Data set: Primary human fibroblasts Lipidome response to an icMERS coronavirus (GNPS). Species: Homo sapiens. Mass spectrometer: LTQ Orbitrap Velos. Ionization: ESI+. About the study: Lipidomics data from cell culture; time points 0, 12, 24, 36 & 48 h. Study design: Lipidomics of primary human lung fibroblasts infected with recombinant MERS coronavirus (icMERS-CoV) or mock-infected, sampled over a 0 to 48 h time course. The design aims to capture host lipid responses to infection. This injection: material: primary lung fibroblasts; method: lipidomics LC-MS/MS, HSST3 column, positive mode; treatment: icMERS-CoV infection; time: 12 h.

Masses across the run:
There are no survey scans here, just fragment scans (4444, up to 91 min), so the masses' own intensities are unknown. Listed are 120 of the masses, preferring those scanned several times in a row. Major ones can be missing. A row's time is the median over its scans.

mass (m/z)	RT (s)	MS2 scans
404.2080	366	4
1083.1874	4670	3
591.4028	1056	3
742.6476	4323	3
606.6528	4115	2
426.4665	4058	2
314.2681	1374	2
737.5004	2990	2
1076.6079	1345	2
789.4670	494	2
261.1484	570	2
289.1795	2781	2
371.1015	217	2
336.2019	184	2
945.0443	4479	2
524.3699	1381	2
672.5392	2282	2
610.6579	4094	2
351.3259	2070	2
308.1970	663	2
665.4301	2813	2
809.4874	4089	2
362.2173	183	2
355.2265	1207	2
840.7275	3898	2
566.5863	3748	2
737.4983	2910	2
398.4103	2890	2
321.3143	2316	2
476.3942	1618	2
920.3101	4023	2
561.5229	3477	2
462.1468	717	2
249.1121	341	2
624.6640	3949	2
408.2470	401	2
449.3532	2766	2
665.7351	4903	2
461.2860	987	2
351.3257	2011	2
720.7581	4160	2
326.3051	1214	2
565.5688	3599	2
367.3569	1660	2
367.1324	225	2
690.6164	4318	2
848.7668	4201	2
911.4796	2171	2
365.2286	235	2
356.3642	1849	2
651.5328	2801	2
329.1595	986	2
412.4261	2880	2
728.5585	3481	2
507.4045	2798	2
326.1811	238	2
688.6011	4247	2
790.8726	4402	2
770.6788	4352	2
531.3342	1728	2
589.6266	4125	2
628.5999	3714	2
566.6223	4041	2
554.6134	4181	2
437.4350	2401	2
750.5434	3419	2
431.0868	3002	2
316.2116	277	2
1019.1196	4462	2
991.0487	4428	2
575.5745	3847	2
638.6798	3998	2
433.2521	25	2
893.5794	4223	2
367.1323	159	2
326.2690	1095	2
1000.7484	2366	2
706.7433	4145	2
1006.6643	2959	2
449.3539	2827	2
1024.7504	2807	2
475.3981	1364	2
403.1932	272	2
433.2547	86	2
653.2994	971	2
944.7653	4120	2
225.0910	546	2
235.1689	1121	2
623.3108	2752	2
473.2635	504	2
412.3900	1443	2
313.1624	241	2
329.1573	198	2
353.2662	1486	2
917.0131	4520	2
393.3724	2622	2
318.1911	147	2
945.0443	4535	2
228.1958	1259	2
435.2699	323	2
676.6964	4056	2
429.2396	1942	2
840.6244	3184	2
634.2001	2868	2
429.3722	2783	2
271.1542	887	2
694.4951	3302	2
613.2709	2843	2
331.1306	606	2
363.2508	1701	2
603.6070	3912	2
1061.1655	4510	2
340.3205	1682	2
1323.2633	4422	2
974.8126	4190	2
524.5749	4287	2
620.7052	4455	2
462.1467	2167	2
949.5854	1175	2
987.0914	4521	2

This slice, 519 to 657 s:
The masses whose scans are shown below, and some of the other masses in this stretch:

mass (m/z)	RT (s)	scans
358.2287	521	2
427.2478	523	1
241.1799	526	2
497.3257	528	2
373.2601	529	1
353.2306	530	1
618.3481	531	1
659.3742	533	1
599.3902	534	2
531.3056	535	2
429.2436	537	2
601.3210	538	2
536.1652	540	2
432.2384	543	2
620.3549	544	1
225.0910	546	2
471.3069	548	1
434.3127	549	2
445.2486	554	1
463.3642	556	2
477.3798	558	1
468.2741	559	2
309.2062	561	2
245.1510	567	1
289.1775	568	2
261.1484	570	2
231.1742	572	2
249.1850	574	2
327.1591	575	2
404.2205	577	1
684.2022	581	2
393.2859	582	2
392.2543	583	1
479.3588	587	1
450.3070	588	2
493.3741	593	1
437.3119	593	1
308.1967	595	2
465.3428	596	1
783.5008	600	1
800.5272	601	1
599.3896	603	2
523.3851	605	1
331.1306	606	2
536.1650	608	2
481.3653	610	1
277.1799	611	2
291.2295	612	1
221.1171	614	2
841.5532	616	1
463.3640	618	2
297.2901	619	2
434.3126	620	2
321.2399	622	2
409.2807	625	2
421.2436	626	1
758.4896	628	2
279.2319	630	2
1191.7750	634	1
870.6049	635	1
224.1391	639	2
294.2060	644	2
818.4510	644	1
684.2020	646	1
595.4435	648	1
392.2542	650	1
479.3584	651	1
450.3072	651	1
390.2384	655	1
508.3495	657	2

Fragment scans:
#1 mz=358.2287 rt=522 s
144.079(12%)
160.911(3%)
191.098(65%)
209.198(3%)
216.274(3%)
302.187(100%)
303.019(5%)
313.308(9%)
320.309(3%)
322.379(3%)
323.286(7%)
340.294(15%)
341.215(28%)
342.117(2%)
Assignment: Best ion formula, uncertain: C21H29FN3O+.

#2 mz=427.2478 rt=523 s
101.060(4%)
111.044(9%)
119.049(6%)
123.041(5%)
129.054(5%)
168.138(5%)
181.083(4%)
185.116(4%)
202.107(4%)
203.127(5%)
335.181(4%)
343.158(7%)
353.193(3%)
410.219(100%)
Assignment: Losses from the precursor: NH3 to 410.219. No confident formula. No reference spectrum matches.

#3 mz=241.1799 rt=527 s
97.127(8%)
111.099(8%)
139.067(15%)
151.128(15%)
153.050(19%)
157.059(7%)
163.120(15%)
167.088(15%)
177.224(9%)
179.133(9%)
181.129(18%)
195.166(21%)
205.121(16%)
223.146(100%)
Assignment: The ion is C14H25O3+. This scan alone may not settle the call. Much of the strong signal is not assigned to this ion.

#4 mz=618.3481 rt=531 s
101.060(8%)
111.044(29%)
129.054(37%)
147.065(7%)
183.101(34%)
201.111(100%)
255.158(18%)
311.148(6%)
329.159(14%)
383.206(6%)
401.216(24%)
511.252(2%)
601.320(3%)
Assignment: Likely (AA-BD)3 cyclic, O=C1CCCCC(=O)OCCCCOC(=O)CCCCC(=O)OCCCCOC(=O)CCCCC(=O)OCCCCO1 (C30H48O12, [M+NH4]+). Class: Carboxylic acids and derivatives.
Fragment ions: 401.216 C20H33O8+; 383.206 C20H31O7+; 329.159 C16H25O7+; 311.148 C16H23O6+; 255.158 C14H23O4+; 201.111 C10H17O4+; 183.101 C10H15O3+; 147.065 C6H11O4+; 129.054 C6H9O3+; 111.044 C6H7O2+; 101.060 C5H9O2+
Structure candidates for C30H48O12 [M+NH4]+, most likely first: (AA-BD)3 cyclic, O=C1CCCCC(=O)OCCCCOC(=O)CCCCC(=O)OCCCCOC(=O)CCCCC(=O)OCCCCO1 (0.82); none of these (0.18)

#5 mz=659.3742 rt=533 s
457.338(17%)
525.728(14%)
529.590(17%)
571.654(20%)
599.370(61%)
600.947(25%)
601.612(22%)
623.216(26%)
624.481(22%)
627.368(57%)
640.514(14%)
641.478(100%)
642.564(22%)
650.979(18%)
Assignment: The ion is C32H55N2O12+. This ion alone may not settle the call. Much of the strong signal is not assigned to this ion.

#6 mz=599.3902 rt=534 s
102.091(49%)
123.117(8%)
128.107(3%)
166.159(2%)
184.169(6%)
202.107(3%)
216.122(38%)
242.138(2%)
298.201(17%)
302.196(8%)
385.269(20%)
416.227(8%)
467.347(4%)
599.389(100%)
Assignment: Small ions: 123.117 C9H15+. Candidate ion formulas, none certain: C31H55N2O9+, score 0.08. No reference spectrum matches.

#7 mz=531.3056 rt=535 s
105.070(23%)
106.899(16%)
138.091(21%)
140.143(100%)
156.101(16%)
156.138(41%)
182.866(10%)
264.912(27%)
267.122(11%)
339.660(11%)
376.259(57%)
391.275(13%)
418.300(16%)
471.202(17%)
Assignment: Small ions: 140.143 C9H18N+, 105.070 C8H9+. No confident formula. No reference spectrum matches.

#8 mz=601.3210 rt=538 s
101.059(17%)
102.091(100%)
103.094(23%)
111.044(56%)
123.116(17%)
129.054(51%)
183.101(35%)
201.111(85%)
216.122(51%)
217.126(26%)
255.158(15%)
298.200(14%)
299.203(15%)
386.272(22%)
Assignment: Best ion formula, uncertain: C30H49O12+.
Fragment ions: 255.158 C14H23O4+; 201.111 C10H17O4+; 183.101 C10H15O3+; 129.054 C6H9O3+; 123.116 C9H15+; 111.044 C6H7O2+; 101.059 C5H9O2+

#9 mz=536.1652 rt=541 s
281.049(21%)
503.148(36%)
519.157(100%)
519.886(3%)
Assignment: Likely siloxane background ion. This scan alone may not settle the call.

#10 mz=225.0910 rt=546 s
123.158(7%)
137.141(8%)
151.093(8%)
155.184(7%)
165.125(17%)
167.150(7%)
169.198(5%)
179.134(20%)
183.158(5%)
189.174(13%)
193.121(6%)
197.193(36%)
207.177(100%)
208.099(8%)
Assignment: The ion is C15H13O2+. This scan alone may not settle the call. Much of the strong signal is not assigned to this ion.

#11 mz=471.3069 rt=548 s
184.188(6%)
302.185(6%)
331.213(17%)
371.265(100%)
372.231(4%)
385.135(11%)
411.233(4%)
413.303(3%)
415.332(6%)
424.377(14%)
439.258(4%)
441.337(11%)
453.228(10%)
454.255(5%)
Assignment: Best ion formula, uncertain: C24H43N2O7+. This scan alone may not settle the call.
Fragment ions: 331.213 C17H31O6+

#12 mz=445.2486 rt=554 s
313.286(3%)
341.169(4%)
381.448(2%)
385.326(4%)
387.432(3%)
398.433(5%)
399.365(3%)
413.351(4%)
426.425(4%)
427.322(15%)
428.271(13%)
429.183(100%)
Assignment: Likely siloxane background ion. This scan alone may not settle the call.

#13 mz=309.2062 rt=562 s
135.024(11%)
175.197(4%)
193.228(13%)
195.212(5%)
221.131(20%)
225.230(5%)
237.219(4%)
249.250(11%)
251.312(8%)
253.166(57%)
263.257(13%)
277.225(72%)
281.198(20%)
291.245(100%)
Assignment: Best ion formula, uncertain: C18H29O4+. This scan alone may not settle the call. Much of the strong signal is not assigned to this ion.

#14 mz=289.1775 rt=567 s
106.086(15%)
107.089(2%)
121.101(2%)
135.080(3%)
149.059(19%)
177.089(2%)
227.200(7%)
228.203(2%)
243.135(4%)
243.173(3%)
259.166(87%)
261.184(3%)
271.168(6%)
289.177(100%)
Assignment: Best ion formula, uncertain: C18H25O3+. This spectrum alone may not be enough to confirm it.

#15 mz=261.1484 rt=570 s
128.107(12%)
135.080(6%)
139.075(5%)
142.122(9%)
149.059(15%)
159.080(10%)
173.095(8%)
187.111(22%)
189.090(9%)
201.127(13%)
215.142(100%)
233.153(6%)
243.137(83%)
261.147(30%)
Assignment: Reads as calcium adduct ion (CaC13H23N3+).

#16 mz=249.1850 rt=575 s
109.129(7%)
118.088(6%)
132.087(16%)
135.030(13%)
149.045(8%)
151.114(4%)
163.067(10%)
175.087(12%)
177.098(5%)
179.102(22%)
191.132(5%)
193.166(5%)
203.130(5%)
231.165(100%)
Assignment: The ion is C16H25O2+. This scan alone may not settle the call. Much of the strong signal is not assigned to this ion.

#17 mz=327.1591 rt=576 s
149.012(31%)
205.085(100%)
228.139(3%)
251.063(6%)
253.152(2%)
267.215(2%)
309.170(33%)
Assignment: Best ion formula, uncertain: C20H23O4+. This scan alone may not settle the call.
Fragment ions: 205.085 C12H13O3+

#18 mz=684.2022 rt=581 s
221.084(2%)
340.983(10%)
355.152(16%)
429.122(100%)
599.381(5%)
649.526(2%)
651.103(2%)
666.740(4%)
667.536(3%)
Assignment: Likely siloxane background ion. This scan alone may not settle the call.

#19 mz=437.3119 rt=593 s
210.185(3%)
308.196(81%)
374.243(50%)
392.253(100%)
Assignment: Best ion formula, uncertain: C23H41N4O4+.
Fragment ions: 392.253 C21H34N3O4+ (loss of C2H7N); 374.243 C21H32N3O3+; 308.196 C16H26N3O3+

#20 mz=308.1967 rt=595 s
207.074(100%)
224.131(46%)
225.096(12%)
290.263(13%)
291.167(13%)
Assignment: The ion is C16H26N3O3+. This scan alone may not settle the call. Much of the strong signal is not assigned to this ion.

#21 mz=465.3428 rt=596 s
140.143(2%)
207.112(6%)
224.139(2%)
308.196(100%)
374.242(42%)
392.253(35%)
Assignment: Candidate ion formulas, none certain: C25H45N4O4+, score 0.27. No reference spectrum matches.

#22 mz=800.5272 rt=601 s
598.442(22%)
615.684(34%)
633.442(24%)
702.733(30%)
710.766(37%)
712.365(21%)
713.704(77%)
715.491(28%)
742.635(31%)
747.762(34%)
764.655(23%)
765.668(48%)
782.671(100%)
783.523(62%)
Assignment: Best ion formula, uncertain: C42H70N7O8+. This ion alone may not settle the call. Much of the strong signal is not assigned to this ion.

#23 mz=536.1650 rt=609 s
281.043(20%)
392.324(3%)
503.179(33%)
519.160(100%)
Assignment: Likely siloxane background ion. This scan alone may not settle the call.

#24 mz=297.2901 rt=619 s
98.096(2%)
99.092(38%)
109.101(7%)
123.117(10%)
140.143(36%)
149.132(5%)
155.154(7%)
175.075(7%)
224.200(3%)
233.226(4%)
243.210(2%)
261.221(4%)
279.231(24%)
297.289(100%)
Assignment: Likely formula C18H36N2O ([M+H]+, ion C18H37N2O+).
Fragment ions: 297.289 precursor; 233.226 C17H29+; 224.200 C14H26NO+ (loss of C4H11N); 155.154 C9H19N2+; 149.132 C11H17+; 140.143 C9H18N+; 123.117 C9H15+; 109.101 C8H13+; 99.092 C5H11N2+; 98.096 C6H12N+
Structure candidates for C18H36N2O [M+H]+, most likely first: N-(2,2,6,6-tetramethylpiperidin-4-yl)nonanamide, CCCCCCCCC(=O)NC1CC(C)(C)NC(C)(C)C1 (0.16); CC1(C)CC(OC2CC(C)(C)NC(C)(C)C2)CC(C)(C)N1 (0.14); CC1(C)CCCC(C)(C)N1N1C(C)(C)CC(O)CC1(C)C (0.10); none of these (0.60)

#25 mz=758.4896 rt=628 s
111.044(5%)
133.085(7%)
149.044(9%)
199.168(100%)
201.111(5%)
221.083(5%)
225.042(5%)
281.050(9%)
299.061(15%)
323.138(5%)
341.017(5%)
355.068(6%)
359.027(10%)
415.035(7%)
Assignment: [M+NH4]+ of C36H68O15; a weak lead is CCCCCCCCCC(=O)OCCOCCOCCOCCOCCOCCOCCOCCOCCOCCOC(=O)CCCCC(=O)O or something close to it.
Fragment ions: 299.061 C9H15O11+; 281.050 C9H13O10+; 201.111 C10H17O4+; 199.168 C12H23O2+; 149.044 C5H9O5+; 133.085 C6H13O3+; 111.044 C6H7O2+
Structure candidates for C36H68O15 [M+NH4]+, most likely first: CCCCCCCCCC(=O)OCCOCCOCCOCCOCCOCCOCCOCCOCCOCCOC(=O)CCCCC(=O)O (0.36); none of these (0.64)

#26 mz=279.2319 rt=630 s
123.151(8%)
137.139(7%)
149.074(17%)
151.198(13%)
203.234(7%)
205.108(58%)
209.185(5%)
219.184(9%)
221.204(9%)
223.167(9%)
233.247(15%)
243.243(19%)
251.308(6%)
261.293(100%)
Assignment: The ion is C18H31O2+. This scan alone may not settle the call. Much of the strong signal is not assigned to this ion.

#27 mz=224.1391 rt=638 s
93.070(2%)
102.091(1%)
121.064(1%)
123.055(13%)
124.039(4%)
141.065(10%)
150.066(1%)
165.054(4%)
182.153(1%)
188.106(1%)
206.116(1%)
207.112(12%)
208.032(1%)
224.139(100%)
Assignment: Likely formula C11H17N3O2 ([M+H]+, ion C11H18N3O2+).
Fragment ions: 224.139 precursor; 207.112 C11H15N2O2+ (loss of NH3); 150.066 C7H8N3O+ (loss of C4H10O); 141.065 C6H9N2O2+ (loss of C5H9N); 124.039 C6H6NO2+; 123.055 C6H7N2O+; 121.064 C8H9O+; 102.091 C5H12NO+; 93.070 C7H9+

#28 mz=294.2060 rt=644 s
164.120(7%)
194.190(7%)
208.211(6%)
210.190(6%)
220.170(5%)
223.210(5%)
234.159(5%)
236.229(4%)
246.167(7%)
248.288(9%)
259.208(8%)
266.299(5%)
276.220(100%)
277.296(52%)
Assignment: Best ion formula, uncertain: C17H28NO3+. Much of the strong signal is not assigned to this ion.

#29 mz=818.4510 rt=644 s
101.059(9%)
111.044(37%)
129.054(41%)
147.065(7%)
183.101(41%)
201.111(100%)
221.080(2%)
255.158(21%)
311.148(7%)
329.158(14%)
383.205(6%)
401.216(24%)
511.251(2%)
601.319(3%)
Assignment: [M+NH4]+ of C40H64O16; best candidate, uncertain: O=C1CCCCC(=O)OCCCCOC(=O)CCCCC(=O)OCCCCOC(=O)CCCCC(=O)OCCCCOC(=O)CCCCC(=O)OCCCCO1.
Fragment ions: 401.216 C20H33O8+; 383.205 C20H31O7+; 329.158 C16H25O7+; 311.148 C16H23O6+; 255.158 C14H23O4+; 201.111 C10H17O4+; 183.101 C10H15O3+; 147.065 C6H11O4+; 129.054 C6H9O3+; 111.044 C6H7O2+; 101.059 C5H9O2+
Structure candidates for C40H64O16 [M+NH4]+, most likely first: O=C1CCCCC(=O)OCCCCOC(=O)CCCCC(=O)OCCCCOC(=O)CCCCC(=O)OCCCCOC(=O)CCCCC(=O)OCCCCO1 (0.61); none of these (0.39)

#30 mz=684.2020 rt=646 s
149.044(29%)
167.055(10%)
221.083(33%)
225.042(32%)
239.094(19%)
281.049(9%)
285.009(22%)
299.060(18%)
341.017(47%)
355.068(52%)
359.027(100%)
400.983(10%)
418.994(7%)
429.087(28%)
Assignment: Likely siloxane background ion.

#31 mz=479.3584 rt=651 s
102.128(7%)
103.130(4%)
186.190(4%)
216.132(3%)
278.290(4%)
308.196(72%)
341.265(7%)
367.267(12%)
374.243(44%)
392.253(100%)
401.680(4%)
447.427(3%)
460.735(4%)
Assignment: Small ions: 102.128 C6H16N+. Candidate ion formulas, none certain: C26H47N4O4+, score 0.10. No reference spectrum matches.

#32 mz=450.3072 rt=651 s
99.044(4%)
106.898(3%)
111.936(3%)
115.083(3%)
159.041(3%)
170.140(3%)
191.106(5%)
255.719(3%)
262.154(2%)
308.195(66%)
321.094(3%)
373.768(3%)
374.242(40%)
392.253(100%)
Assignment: No confident formula. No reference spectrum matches.

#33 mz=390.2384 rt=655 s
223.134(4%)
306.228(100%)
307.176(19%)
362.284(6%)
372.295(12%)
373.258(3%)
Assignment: Candidate ion formulas, none certain: C21H32N3O4+, score 0.10. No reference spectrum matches.

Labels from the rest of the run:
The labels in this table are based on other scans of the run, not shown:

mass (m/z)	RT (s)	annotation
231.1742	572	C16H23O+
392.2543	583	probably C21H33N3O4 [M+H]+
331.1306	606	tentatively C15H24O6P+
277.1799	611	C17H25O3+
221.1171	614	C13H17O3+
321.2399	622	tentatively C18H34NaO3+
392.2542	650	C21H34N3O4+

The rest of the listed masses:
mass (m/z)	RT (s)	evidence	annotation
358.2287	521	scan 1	tentatively C21H29FN3O+
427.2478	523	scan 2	unknown
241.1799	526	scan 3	probably C14H25O3+ (the spectrum may be mixed)
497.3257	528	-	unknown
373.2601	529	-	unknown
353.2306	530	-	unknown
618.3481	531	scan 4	likely (AA-BD)3 cyclic, C30H48O12 [M+NH4]+, usually a lab contaminant
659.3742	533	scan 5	probably C32H55N2O12+ (the spectrum may be mixed)
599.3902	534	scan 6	unknown
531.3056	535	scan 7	unknown
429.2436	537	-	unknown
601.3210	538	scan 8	tentatively C30H49O12+
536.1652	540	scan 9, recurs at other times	probably a siloxane background ion (perhaps background, or a peak's tail)
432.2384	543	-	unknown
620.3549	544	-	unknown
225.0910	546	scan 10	probably C15H13O2+ (the spectrum may be mixed)
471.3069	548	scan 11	tentatively C24H43N2O7+
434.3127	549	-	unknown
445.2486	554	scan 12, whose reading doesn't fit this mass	unknown
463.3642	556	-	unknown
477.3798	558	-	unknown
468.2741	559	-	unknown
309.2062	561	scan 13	tentatively C18H29O4+ (the spectrum may be mixed)
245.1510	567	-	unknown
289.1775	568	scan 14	tentatively C18H25O3+
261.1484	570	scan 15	probably a calcium adduct ion
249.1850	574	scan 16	probably C16H25O2+ (the spectrum may be mixed)
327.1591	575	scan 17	tentatively C20H23O4+
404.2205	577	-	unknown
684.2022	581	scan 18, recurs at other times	probably a siloxane background ion (perhaps background, or a peak's tail)
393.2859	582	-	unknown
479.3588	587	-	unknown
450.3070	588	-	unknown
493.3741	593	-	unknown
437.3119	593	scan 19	tentatively C23H41N4O4+
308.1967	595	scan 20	probably C16H26N3O3+ (the spectrum may be mixed)
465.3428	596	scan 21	unknown
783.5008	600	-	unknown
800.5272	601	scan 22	tentatively C42H70N7O8+ (the spectrum may be mixed)
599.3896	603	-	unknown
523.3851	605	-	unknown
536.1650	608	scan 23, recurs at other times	probably a siloxane background ion (perhaps background, or a peak's tail)
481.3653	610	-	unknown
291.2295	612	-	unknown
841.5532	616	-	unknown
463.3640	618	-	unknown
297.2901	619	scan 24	probably C18H36N2O [M+H]+
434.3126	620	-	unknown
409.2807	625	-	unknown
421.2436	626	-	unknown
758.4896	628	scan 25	tentatively CCCCCCCCCC(=O)OCCOCCOCCOCCOCCOCCOCCOCCOCCOCCOC(=O)CCCCC(=O)O or an isomer, C36H68O15 [M+NH4]+, usually a lab contaminant
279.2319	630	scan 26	probably C18H31O2+ (the spectrum may be mixed)
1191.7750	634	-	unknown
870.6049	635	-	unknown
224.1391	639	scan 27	probably C11H17N3O2 [M+H]+
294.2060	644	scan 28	tentatively C17H28NO3+ (the spectrum may be mixed)
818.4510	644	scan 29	tentatively O=C1CCCCC(=O)OCCCCOC(=O)CCCCC(=O)OCCCCOC(=O)CCCCC(=O)OCCCCOC(=O)CCCCC(=O)OCCCCO1, C40H64O16 [M+NH4]+, usually a lab contaminant
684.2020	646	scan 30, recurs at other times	probably a siloxane background ion (perhaps background, or a peak's tail)
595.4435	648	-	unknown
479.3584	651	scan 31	unknown
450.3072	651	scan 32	unknown
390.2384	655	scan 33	unknown
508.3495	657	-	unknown